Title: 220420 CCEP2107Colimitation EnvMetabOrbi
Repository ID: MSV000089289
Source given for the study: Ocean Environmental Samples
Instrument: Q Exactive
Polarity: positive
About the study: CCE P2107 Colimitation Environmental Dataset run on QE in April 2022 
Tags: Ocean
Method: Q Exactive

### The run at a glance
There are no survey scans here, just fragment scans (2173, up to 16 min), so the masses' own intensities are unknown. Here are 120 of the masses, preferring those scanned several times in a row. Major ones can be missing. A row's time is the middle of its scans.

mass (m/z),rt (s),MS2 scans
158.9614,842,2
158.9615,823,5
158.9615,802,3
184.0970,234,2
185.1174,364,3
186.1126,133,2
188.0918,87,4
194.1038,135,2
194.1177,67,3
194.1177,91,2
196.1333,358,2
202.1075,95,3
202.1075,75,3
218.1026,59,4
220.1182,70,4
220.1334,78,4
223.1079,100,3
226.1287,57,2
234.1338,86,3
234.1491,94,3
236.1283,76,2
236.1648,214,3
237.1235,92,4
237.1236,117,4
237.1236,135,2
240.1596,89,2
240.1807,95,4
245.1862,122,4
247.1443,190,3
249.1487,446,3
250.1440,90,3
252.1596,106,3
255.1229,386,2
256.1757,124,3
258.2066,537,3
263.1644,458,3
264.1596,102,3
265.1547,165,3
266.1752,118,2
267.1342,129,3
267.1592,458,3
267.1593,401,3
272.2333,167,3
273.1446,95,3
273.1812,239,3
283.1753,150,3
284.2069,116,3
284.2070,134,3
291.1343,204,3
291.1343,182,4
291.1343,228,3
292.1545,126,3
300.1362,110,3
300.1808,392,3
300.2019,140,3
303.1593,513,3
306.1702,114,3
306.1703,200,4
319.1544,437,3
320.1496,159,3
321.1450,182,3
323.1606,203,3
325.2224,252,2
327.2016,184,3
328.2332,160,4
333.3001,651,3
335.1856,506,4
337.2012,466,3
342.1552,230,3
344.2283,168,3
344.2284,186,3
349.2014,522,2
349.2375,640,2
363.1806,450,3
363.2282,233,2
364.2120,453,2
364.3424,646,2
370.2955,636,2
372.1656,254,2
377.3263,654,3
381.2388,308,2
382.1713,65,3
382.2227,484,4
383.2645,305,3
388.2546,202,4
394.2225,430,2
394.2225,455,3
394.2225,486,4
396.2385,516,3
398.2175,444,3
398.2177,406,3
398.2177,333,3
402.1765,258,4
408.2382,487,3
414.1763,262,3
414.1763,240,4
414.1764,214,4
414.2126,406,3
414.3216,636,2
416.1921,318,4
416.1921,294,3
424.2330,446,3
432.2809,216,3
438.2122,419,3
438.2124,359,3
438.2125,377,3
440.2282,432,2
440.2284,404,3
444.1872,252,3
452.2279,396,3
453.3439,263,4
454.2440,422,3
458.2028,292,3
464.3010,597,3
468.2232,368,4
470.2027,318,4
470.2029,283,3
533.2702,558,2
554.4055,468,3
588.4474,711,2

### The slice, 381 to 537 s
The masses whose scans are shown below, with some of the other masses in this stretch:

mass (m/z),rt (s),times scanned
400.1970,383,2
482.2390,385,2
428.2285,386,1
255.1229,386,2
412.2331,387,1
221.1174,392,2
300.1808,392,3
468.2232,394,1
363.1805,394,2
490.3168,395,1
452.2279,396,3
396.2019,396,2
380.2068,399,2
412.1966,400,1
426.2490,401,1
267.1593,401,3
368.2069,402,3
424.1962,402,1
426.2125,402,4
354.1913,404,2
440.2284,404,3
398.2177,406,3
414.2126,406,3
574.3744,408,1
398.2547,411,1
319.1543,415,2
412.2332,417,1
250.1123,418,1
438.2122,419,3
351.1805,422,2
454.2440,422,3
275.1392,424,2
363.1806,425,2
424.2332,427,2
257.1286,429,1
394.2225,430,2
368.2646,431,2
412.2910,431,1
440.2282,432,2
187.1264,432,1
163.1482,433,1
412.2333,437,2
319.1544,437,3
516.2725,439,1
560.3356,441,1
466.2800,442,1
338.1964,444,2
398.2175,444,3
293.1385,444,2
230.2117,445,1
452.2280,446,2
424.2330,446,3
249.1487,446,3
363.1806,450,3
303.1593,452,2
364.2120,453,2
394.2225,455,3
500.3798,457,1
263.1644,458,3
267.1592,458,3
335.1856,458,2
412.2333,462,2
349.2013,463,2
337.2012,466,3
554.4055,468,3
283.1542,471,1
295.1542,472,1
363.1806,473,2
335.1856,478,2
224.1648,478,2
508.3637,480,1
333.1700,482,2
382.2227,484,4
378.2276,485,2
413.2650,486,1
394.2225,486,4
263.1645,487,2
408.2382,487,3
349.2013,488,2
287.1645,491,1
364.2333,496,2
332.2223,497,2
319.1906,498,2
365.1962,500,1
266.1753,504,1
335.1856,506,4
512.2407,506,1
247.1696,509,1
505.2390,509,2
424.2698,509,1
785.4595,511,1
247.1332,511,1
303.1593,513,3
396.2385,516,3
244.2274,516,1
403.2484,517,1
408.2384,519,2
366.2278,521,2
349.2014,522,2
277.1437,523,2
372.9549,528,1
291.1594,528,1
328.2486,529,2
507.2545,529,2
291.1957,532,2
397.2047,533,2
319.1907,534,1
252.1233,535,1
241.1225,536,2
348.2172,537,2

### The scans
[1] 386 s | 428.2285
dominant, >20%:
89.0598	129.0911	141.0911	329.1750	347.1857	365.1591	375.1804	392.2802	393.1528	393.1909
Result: Tentative composition C21H34NO8+. Confidence 0.87.
Assigned peaks:
89.0598 C4H9O2+
129.0911 C7H13O2+
141.0911 C8H13O2+
329.1750 C20H25O4+
347.1857 C20H27O5+
365.1591 C19H25O7+
375.1804 C21H27O6+ (2 H2O + NH3 lost)
393.1909 C21H29O7+ (H2O + NH3 lost)

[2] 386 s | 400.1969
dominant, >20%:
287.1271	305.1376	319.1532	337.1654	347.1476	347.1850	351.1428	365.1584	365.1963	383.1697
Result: Ion formula C19H30NO8+; adduct and structure open. Confidence 1.00.
Assigned peaks:
287.1271 C17H19O4+
337.1654 C18H25O6+ (CH5NO2 lost)
383.1697 C19H27O8+ (NH3 lost)

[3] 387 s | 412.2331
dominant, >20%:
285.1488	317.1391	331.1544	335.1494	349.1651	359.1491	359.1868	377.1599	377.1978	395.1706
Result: C21H34NO7+; most likely C21H30O7 as [M+NH4]+. No structure assigned. Confidence 0.71.
Assigned peaks:
285.1488 C18H21O3+
317.1391 C18H21O5+
331.1544 C19H23O5+
335.1494 C18H23O6+
349.1651 C19H25O6+

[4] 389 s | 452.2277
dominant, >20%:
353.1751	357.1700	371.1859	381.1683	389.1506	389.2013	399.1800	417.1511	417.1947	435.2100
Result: C23H34NO8+; most likely C23H30O8 as [M+NH4]+. No structure assigned. Confidence 0.96.
Assigned peaks:
353.1751 C22H25O4+
357.1700 C21H25O5+
371.1859 C22H27O5+
399.1800 C23H27O6+ (2 H2O + NH3 lost)

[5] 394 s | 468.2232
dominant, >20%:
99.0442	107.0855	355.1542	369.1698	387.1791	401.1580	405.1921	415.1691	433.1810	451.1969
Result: C23H34NO9+; most likely C23H30O9 as [M+NH4]+. No structure assigned. Confidence 0.96.
Assigned peaks:
99.0442 C5H7O2+
107.0855 C8H11+
355.1542 C21H23O5+
369.1698 C22H25O5+
405.1921 C22H29O7+ (CH5NO2 lost)
451.1969 C23H31O9+ (NH3 lost)

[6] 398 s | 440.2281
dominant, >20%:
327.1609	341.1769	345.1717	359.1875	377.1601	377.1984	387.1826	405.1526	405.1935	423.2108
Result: Ion formula C22H34NO8+; adduct and structure open. This scan alone may not settle the call.

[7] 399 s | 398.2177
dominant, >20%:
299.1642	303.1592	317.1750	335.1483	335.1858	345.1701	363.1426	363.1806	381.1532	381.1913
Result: C20H32NO7+; most likely C20H28O7 as [M+NH4]+. No structure assigned. Confidence 0.97.
Assigned peaks:
299.1642 C19H23O3+
303.1592 C18H23O4+
317.1750 C19H25O4+
335.1858 C19H27O5+ (CH5NO2 lost)
345.1701 C20H25O5+ (2 H2O + NH3 lost)
363.1806 C20H27O6+ (H2O + NH3 lost)
381.1913 C20H29O7+ (NH3 lost)

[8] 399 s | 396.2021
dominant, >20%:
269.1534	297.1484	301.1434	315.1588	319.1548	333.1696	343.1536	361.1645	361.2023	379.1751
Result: C20H30NO7+; most likely C20H26O7 as [M+NH4]+. No structure assigned. Confidence 0.97.
Assigned peaks:
269.1534 C18H21O2+
297.1484 C19H21O3+
301.1434 C18H21O4+
315.1588 C19H23O4+
319.1548 C18H23O5+ (C2H7NO2 lost)
333.1696 C19H25O5+ (CH5NO2 lost)
343.1536 C20H23O5+ (2 H2O + NH3 lost)
361.1645 C20H25O6+ (H2O + NH3 lost)
379.1751 C20H27O7+ (NH3 lost)

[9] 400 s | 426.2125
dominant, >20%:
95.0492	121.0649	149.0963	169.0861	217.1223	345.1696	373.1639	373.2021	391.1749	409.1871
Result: C21H32NO8+; most likely C21H28O8 as [M+NH4]+. No structure assigned. Confidence 0.99.
Assigned peaks:
95.0492 C6H7O+
121.0649 C8H9O+
149.0963 C10H13O+
169.0861 C9H13O3+
217.1223 C14H17O2+
345.1696 C20H25O5+
373.1639 C21H25O6+ (2 H2O + NH3 lost)
391.1749 C21H27O7+ (H2O + NH3 lost)
409.1871 C21H29O8+ (NH3 lost)

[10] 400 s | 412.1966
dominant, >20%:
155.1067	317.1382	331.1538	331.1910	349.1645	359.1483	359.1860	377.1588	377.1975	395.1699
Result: C20H30NO8+; most likely C20H26O8 as [M+NH4]+. No structure assigned. Confidence 0.97.
Assigned peaks:
155.1067 C9H15O2+
317.1382 C18H21O5+
331.1538 C19H23O5+
349.1645 C19H25O6+ (CH5NO2 lost)
359.1483 C20H23O6+ (2 H2O + NH3 lost)
377.1588 C20H25O7+ (H2O + NH3 lost)
395.1699 C20H27O8+ (NH3 lost)

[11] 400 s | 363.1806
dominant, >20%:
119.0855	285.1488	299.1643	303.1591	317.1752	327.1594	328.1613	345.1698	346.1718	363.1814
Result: C20H27O6+; most likely C20H26O6 as [M+H]+. No structure assigned. Confidence 0.92.
Assigned peaks:
119.0855 C9H11+
285.1488 C18H21O3+ (C2H6O3 lost)
299.1643 C19H23O3+ (CH2O2 + H2O lost)
303.1591 C18H23O4+ (C2H4O2 lost)
317.1752 C19H25O4+ (CH2O2 lost)
327.1594 C20H23O4+ (2 H2O lost)
345.1698 C20H25O5+ (H2O lost)
363.1814 C20H27O6+ (precursor)

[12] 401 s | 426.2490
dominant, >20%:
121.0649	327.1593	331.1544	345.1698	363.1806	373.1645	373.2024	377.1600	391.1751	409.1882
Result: C22H36NO7+; most likely C22H32O7 as [M+NH4]+. No structure assigned. Confidence 0.90.
Assigned peaks:
121.0649 C8H9O+
327.1593 C20H23O4+
331.1544 C19H23O5+
345.1698 C20H25O5+
363.1806 C20H27O6+
373.2024 C22H29O5+ (2 H2O + NH3 lost)

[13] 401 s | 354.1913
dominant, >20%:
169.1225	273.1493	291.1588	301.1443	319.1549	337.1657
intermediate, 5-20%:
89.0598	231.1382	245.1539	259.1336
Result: C18H28NO6+; most likely C18H24O6 as [M+NH4]+. No structure assigned. Confidence 0.99.
Assigned peaks:
89.0598 C4H9O2+
169.1225 C10H17O2+
231.1382 C15H19O2+
245.1539 C16H21O2+
259.1336 C16H19O3+
273.1493 C17H21O3+
291.1588 C17H23O4+ (CH5NO2 lost)
301.1443 C18H21O4+ (2 H2O + NH3 lost)
319.1549 C18H23O5+ (H2O + NH3 lost)
337.1657 C18H25O6+ (NH3 lost)

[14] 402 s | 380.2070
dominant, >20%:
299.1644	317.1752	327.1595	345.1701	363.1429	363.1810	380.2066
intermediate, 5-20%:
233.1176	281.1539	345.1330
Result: C20H30NO6+; most likely C20H26O6 as [M+NH4]+. No structure assigned. Confidence 0.98.
Assigned peaks:
233.1176 C14H17O3+
281.1539 C19H21O2+
299.1644 C19H23O3+
317.1752 C19H25O4+ (CH5NO2 lost)
327.1595 C20H23O4+ (2 H2O + NH3 lost)
345.1701 C20H25O5+ (H2O + NH3 lost)
363.1810 C20H27O6+ (NH3 lost)
380.2066 C20H30NO6+ (precursor)

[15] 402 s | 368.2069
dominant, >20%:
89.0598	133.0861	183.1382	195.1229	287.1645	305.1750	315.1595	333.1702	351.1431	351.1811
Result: C19H30NO6+; most likely C19H26O6 as [M+NH4]+. No structure assigned. Confidence 0.99.
Assigned peaks:
89.0598 C4H9O2+
133.0861 C6H13O3+
183.1382 C11H19O2+
195.1229 C8H19O5+
287.1645 C18H23O3+
305.1750 C18H25O4+ (CH5NO2 lost)
315.1595 C19H23O4+ (2 H2O + NH3 lost)
333.1702 C19H25O5+ (H2O + NH3 lost)
351.1811 C19H27O6+ (NH3 lost)

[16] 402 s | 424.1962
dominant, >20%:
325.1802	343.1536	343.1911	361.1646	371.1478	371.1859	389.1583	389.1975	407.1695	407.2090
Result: C21H30NO8+; most likely C21H26O8 as [M+NH4]+. No structure assigned. Confidence 0.92.
Assigned peaks:
343.1536 C20H23O5+
361.1646 C20H25O6+ (CH5NO2 lost)
407.1695 C21H27O8+ (NH3 lost)

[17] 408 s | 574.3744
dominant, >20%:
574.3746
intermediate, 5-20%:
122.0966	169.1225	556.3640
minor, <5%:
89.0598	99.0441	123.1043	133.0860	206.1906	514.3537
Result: Tentative composition C33H52NO7+. This scan alone may not settle the call. Confidence 0.76.
Assigned peaks:
99.0441 C5H7O2+
122.0966 C8H12N+
169.1225 C10H17O2+
206.1906 C14H24N+
514.3537 C31H48NO5+ (C2H4O2 lost)
556.3640 C33H50NO6+ (H2O lost)
574.3746 C33H52NO7+ (precursor)

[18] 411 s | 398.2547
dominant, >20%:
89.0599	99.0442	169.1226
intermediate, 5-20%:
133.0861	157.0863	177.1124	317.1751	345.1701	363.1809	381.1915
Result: By mass alone: 169.1226 C10H17O2+, 157.0863 C8H13O3+, 133.0861 C6H13O3+, 99.0442 C5H7O2+, 89.0599 C4H9O2+. Tentative formulas, best first: C21H36NO6+, score 0.25.

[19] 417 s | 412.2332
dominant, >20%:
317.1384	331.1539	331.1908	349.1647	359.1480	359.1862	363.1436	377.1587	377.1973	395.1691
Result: C21H34NO7+; most likely C21H30O7 as [M+NH4]+. No structure assigned. Confidence 0.97.
Assigned peaks:
317.1384 C18H21O5+
331.1539 C19H23O5+
331.1908 C20H27O4+
349.1647 C19H25O6+
359.1862 C21H27O5+ (2 H2O + NH3 lost)
377.1973 C21H29O6+ (H2O + NH3 lost)

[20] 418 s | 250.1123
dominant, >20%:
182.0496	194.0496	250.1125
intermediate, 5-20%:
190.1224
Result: [M+H]+ of C11H15N5S, probably N-(3-methylbut-2-enyl)-2-methylsulfanyl-7H-purin-6-amine, CSc1nc(NCC=C(C)C)c2[nH]cnc2n1. Confidence 0.76. Likely class: Imidazopyrimidines.
Assigned peaks:
182.0496 C6H8N5S+ (piece *Nc1nc(SC)nc2nc[nH]c12)
194.0496 C7H8N5S+ (piece *CNc1nc(SC)nc2nc[nH]c12)
250.1125 C11H16N5S+ (precursor)
Possible structures for C11H15N5S [M+H]+ (probability):
N-(3-methylbut-2-enyl)-2-methylsulfanyl-7H-purin-6-amine, CSc1nc(NCC=C(C)C)c2[nH]cnc2n1 (76%)
not listed (24%)

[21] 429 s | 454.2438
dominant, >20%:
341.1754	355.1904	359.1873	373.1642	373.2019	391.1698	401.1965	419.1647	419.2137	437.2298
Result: C23H36NO8+; most likely C23H32O8 as [M+NH4]+. No structure assigned. Confidence 0.95.
Assigned peaks:
341.1754 C21H25O4+
355.1904 C22H27O4+
373.1642 C21H25O6+
373.2019 C22H29O5+
401.1965 C23H29O6+ (2 H2O + NH3 lost)

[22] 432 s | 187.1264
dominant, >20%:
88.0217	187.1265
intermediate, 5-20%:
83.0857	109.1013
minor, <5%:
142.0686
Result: [M+H]+ of C9H18N2S, probably 3-cyclohexyl-1,1-dimethylthiourea, CN(C)C(=S)NC1CCCCC1. Confidence 0.75.
Assigned peaks:
83.0857 C6H11+ (piece *C1CCCCC1)
88.0217 C3H6NS+ (C6H13N lost)
109.1013 C8H13+ (CH6N2S lost)
142.0686 C7H12NS+ (C2H7N lost)
187.1265 C9H19N2S+ (precursor)
Possible structures for C9H18N2S [M+H]+ (probability):
3-cyclohexyl-1,1-dimethylthiourea, CN(C)C(=S)NC1CCCCC1 (75%)
not listed (25%)

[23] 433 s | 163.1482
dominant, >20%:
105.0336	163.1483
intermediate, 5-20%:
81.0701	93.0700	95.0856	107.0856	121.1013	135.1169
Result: Tentative composition C12H19+. Some main peaks are unassigned, so the spectrum may be mixed.

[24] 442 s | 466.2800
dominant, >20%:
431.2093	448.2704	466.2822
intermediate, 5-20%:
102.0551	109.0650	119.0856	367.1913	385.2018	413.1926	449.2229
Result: Ion formula C25H40NO7+; adduct and structure open. Confidence 0.97.
Assigned peaks:
102.0551 C4H8NO2+
109.0650 C7H9O+
119.0856 C9H11+
367.1913 C23H27O4+
385.2018 C23H29O5+
448.2704 C25H38NO6+ (H2O lost)
466.2822 C25H40NO7+ (precursor)

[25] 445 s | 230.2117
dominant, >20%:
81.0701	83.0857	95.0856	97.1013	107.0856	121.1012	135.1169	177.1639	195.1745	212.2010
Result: Ion formula C13H28NO2+; adduct and structure open. Confidence 0.99. Likely class: Fatty Acyls.
Assigned peaks:
81.0701 C6H9+
83.0857 C6H11+
95.0856 C7H11+
97.1013 C7H13+
107.0856 C8H11+
121.1012 C9H13+
135.1169 C10H15+
177.1639 C13H21+ (2 H2O + NH3 lost)
195.1745 C13H23O+ (H2O + NH3 lost)
212.2010 C13H26NO+ (H2O lost)

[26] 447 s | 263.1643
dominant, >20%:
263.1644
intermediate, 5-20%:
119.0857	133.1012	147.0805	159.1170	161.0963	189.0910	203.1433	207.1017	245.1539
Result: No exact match. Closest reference: artemisinin, CC1CCC2C(C)C(=O)OC3OC4(C)CCC1C32OO4 ([M+H-H2O]+ 265.1434), shifted by -1.9793 (+CH2 -O). 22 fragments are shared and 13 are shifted. That gives C16H23O3+. Treat the relationship as a lead only.
Assigned peaks:
119.0857 C9H11+
133.1012 C10H13+
147.0805 C10H11O+
159.1170 C12H15+
161.0963 C11H13O+
189.0910 C12H13O2+ (C4H10O lost)
203.1433 C14H19O+ (C2H4O2 lost)
207.1017 C12H15O3+ (C4H8 lost)
245.1539 C16H21O2+ (H2O lost)
263.1644 C16H23O3+ (precursor)

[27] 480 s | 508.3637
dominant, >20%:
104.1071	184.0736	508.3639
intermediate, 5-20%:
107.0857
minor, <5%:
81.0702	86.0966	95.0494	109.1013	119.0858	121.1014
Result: By mass alone: 121.1014 C9H13+, 119.0858 C9H11+, 109.1013 C8H13+, 107.0857 C8H11+, 104.1071 C5H14NO+, 95.0494 C6H7O+, 86.0966 C5H12N+, 81.0702 C6H9+.

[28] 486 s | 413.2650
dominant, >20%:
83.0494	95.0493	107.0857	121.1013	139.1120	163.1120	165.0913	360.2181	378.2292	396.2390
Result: C21H37N2O6+; most likely C21H33NO6 as [M+NH4]+. No structure assigned. Confidence 0.87.
Assigned peaks:
83.0494 C5H7O+
95.0493 C6H7O+
107.0857 C8H11+
121.1013 C9H13+
139.1120 C9H15O+
163.1120 C11H15O+
165.0913 C10H13O2+
360.2181 C21H30NO4+ (2 H2O + NH3 lost)
396.2390 C21H34NO6+ (NH3 lost)

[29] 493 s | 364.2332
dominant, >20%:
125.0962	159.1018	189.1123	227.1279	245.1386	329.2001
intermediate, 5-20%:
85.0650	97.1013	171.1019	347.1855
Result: Tentative composition C17H34NO7+. Confidence 0.53.
Assigned peaks:
85.0650 C5H9O+
97.1013 C7H13+
125.0962 C8H13O+
159.1018 C8H15O3+
171.1019 C9H15O3+
189.1123 C9H17O4+
245.1386 C12H21O5+

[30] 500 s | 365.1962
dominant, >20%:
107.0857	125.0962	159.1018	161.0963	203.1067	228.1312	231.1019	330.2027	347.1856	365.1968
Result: C20H29O6+; most likely C20H28O6 as [M+H]+. No structure assigned. Confidence 0.83.
Assigned peaks:
107.0857 C8H11+
125.0962 C8H13O+
159.1018 C8H15O3+
161.0963 C11H13O+
203.1067 C13H15O2+
231.1019 C14H15O3+
347.1856 C20H27O5+ (H2O lost)
365.1968 C20H29O6+ (precursor)
Possible structures for C20H28O6 [M+H]+ (probability):
CC1C(=O)C23CC1CCC2C12COC(O)C1C(C)(C)C(O)CC2OC3=O (4%)
CC(C)C1C(O)C2OC23C2(C)CCC4=C(COC4=O)C2COC3(C)C1O (3%)
CC1CC2OC(=O)C3(C)C(=O)CCC(C)(C23)C12CCC1(COC(O)C1)O2 (3%)
not listed (90%)

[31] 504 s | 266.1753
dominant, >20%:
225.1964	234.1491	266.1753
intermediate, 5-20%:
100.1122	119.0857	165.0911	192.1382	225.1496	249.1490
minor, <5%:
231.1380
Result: Tentative composition C15H24NO3+.

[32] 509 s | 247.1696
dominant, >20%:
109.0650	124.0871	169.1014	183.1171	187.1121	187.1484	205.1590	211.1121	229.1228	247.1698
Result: Ion formula C16H23O2+; adduct and structure open. Confidence 1.00.
Assigned peaks:
109.0650 C7H9O+
169.1014 C13H13+
183.1171 C14H15+
187.1121 C13H15O+ (C3H8O lost)
187.1484 C14H19+ (C2H4O2 lost)
205.1590 C14H21O+ (C2H2O lost)
247.1698 C16H23O2+ (precursor)

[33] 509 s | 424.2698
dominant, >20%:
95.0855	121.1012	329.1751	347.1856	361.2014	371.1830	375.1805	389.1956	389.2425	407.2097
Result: C23H38NO6+; most likely C23H34O6 as [M+NH4]+. No structure assigned. Confidence 0.90.
Assigned peaks:
95.0855 C7H11+
121.1012 C9H13+
329.1751 C20H25O4+
347.1856 C20H27O5+
361.2014 C21H29O5+

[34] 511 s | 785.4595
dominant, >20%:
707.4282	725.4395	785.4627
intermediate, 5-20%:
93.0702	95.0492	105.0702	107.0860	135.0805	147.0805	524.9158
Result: Losses from the precursor: C2H4O2 to 725.4395. By mass alone: 135.0805 C9H11O+, 107.0860 C8H11+, 105.0702 C8H9+, 95.0492 C6H7O+, 93.0702 C7H9+.

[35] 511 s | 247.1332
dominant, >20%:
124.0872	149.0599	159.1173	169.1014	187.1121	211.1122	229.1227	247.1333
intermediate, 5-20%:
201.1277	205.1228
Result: Ion formula C15H19O3+; adduct and structure open. Confidence 1.00.
Assigned peaks:
149.0599 C9H9O2+ (C6H10O lost)
159.1173 C12H15+ (C3H4O3 lost)
169.1014 C13H13+ (C2H6O3 lost)
187.1121 C13H15O+ (C2H4O2 lost)
201.1277 C14H17O+ (CH2O2 lost)
205.1228 C13H17O2+ (C2H2O lost)
211.1122 C15H15O+ (2 H2O lost)
229.1227 C15H17O2+ (H2O lost)
247.1333 C15H19O3+ (precursor)

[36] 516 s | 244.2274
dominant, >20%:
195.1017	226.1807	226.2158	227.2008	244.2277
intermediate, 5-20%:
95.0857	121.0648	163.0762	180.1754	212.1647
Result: [M+H]+ of C14H29NO2; a weak lead is N-lauroylethanolamine, CCCCCCCCCCCC(=O)NCCO or something close to it. Confidence 0.57.
Assigned peaks:
95.0857 C7H11+
180.1754 C12H22N+
226.2158 C14H28NO+ (H2O lost)
227.2008 C14H27O2+ (NH3 lost)
244.2277 C14H30NO2+ (precursor)
Possible structures for C14H29NO2 [M+H]+ (probability):
N-lauroylethanolamine, CCCCCCCCCCCC(=O)NCCO (43%)
not listed (57%)

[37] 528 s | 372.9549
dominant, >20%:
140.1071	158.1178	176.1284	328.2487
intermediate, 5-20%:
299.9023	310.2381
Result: Tentative composition C13H15Br2N2O+. Some main peaks are unassigned, so the spectrum may be mixed.

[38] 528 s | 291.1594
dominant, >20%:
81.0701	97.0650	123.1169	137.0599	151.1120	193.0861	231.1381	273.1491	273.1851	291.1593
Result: Ion formula C17H23O4+; adduct and structure open. Confidence 1.00.
Assigned peaks:
81.0701 C6H9+
97.0650 C6H9O+
123.1169 C9H15+
137.0599 C8H9O2+
151.1120 C10H15O+
193.0861 C11H13O3+ (C6H10O lost)
231.1381 C15H19O2+ (C2H4O2 lost)
273.1491 C17H21O3+ (H2O lost)
291.1593 C17H23O4+ (precursor)

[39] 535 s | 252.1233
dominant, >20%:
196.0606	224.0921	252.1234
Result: [M+H]+ of C13H17NO4, probably CCOC(=O)c1cc(C(=O)OCC)c(C)nc1C. Confidence 0.73. Likely class: Pyridines and derivatives.
Assigned peaks:
196.0606 C9H10NO4+ (C4H8 lost)
224.0921 C11H14NO4+ (C2H4 lost)
252.1234 C13H18NO4+ (precursor)
Possible structures for C13H17NO4 [M+H]+ (probability):
CCOC(=O)c1cc(C(=O)OCC)c(C)nc1C (73%)
diethyl 2-ethylpyridine-3,5-dicarboxylate, CCOC(=O)c1cnc(CC)c(C(=O)OCC)c1 (8%)
not listed (19%)

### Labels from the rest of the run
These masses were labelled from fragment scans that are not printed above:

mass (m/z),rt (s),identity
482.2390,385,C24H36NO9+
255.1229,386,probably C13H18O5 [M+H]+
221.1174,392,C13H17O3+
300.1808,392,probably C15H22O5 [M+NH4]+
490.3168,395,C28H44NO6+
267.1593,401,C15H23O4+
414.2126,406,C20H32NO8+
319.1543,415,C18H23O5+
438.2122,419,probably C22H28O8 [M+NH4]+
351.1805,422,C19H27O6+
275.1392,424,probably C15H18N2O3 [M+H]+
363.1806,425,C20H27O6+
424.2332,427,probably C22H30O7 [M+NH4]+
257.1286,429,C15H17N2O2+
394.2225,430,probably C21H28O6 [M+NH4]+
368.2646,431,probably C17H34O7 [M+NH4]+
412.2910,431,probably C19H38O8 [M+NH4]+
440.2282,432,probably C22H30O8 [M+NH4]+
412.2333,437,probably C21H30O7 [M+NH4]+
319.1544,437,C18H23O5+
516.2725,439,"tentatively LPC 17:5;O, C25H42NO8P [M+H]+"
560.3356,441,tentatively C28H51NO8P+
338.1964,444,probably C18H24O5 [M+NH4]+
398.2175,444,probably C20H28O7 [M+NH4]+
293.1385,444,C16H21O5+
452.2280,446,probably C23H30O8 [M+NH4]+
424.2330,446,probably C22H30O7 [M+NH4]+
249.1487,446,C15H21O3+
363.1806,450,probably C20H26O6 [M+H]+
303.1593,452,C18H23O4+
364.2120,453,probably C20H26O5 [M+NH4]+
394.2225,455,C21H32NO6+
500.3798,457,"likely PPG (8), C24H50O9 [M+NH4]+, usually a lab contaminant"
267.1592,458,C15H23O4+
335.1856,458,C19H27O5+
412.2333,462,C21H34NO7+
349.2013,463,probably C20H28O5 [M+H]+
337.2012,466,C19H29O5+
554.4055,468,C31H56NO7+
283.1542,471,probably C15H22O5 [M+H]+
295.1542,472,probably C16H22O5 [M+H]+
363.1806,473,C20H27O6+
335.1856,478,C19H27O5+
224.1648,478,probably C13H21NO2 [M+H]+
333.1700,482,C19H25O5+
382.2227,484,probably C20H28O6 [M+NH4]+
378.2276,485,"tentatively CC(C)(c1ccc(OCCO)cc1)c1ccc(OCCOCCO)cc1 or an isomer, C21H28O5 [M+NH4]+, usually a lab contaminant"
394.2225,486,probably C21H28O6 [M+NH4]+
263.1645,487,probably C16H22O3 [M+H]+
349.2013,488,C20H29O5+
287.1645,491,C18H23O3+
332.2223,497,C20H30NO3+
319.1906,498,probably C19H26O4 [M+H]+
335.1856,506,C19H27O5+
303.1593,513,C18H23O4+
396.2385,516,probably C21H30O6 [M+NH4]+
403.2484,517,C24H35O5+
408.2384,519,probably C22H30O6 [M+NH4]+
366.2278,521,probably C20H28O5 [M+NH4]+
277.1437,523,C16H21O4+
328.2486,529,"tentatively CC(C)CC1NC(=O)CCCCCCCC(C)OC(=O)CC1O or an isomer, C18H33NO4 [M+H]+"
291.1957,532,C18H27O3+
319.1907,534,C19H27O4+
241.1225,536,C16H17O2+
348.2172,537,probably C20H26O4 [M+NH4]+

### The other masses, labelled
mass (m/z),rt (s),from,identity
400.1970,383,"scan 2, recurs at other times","C19H30NO8+ (perhaps background, or a peak's tail)"
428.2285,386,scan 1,tentatively C21H34NO8+
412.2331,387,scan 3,probably C21H30O7 [M+NH4]+
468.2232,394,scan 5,probably C23H30O9 [M+NH4]+
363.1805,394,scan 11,probably C20H26O6 [M+H]+
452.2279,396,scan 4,probably C23H30O8 [M+NH4]+
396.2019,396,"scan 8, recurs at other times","probably C20H26O7 [M+NH4]+ (perhaps background, or a peak's tail)"
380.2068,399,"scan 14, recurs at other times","probably C20H26O6 [M+NH4]+ (perhaps background, or a peak's tail)"
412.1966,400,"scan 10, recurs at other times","probably C20H26O8 [M+NH4]+ (perhaps background, or a peak's tail)"
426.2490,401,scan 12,probably C22H32O7 [M+NH4]+
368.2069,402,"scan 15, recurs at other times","probably C19H26O6 [M+NH4]+ (perhaps background, or a peak's tail)"
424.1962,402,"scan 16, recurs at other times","probably C21H26O8 [M+NH4]+ (perhaps background, or a peak's tail)"
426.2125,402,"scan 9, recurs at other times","probably C21H28O8 [M+NH4]+ (perhaps background, or a peak's tail)"
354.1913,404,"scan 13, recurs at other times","probably C18H24O6 [M+NH4]+ (perhaps background, or a peak's tail)"
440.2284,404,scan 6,probably C22H34NO8+
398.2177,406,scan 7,probably C20H28O7 [M+NH4]+
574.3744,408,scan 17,tentatively C33H52NO7+
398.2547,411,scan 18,no label
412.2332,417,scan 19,probably C21H30O7 [M+NH4]+
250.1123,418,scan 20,"likely N-(3-methylbut-2-enyl)-2-methylsulfanyl-7H-purin-6-amine, C11H15N5S [M+H]+"
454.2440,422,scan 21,probably C23H32O8 [M+NH4]+
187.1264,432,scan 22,"likely 3-cyclohexyl-1,1-dimethylthiourea, C9H18N2S [M+H]+"
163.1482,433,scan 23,tentatively C12H19+ (the spectrum may be mixed)
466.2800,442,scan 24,C25H40NO7+
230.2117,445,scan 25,C13H28NO2+
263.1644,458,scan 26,C16H23O3+
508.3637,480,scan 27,no label
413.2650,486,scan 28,probably C21H33NO6 [M+NH4]+
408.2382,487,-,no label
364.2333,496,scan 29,tentatively C17H34NO7+
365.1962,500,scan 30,probably C20H28O6 [M+H]+
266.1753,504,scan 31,tentatively C15H24NO3+
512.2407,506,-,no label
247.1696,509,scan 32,C16H23O2+
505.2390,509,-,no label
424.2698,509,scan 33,probably C23H34O6 [M+NH4]+
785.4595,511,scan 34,no label
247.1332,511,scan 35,C15H19O3+
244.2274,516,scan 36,"tentatively N-lauroylethanolamine or an isomer, C14H29NO2 [M+H]+"
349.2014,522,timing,probably [M+H]+ of the molecule that gives 366.2278 (C20H28O5)
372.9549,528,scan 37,tentatively C13H15Br2N2O+ (the spectrum may be mixed)
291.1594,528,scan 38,C17H23O4+
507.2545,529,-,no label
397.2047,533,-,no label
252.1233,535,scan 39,"likely CCOC(=O)c1cc(C(=O)OCC)c(C)nc1C, C13H17NO4 [M+H]+"

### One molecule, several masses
- At 521 s, 2 masses probably come from one molecule, C20H28O5: 366.2278 [M+NH4]+ and 349.2014 [M+H]+.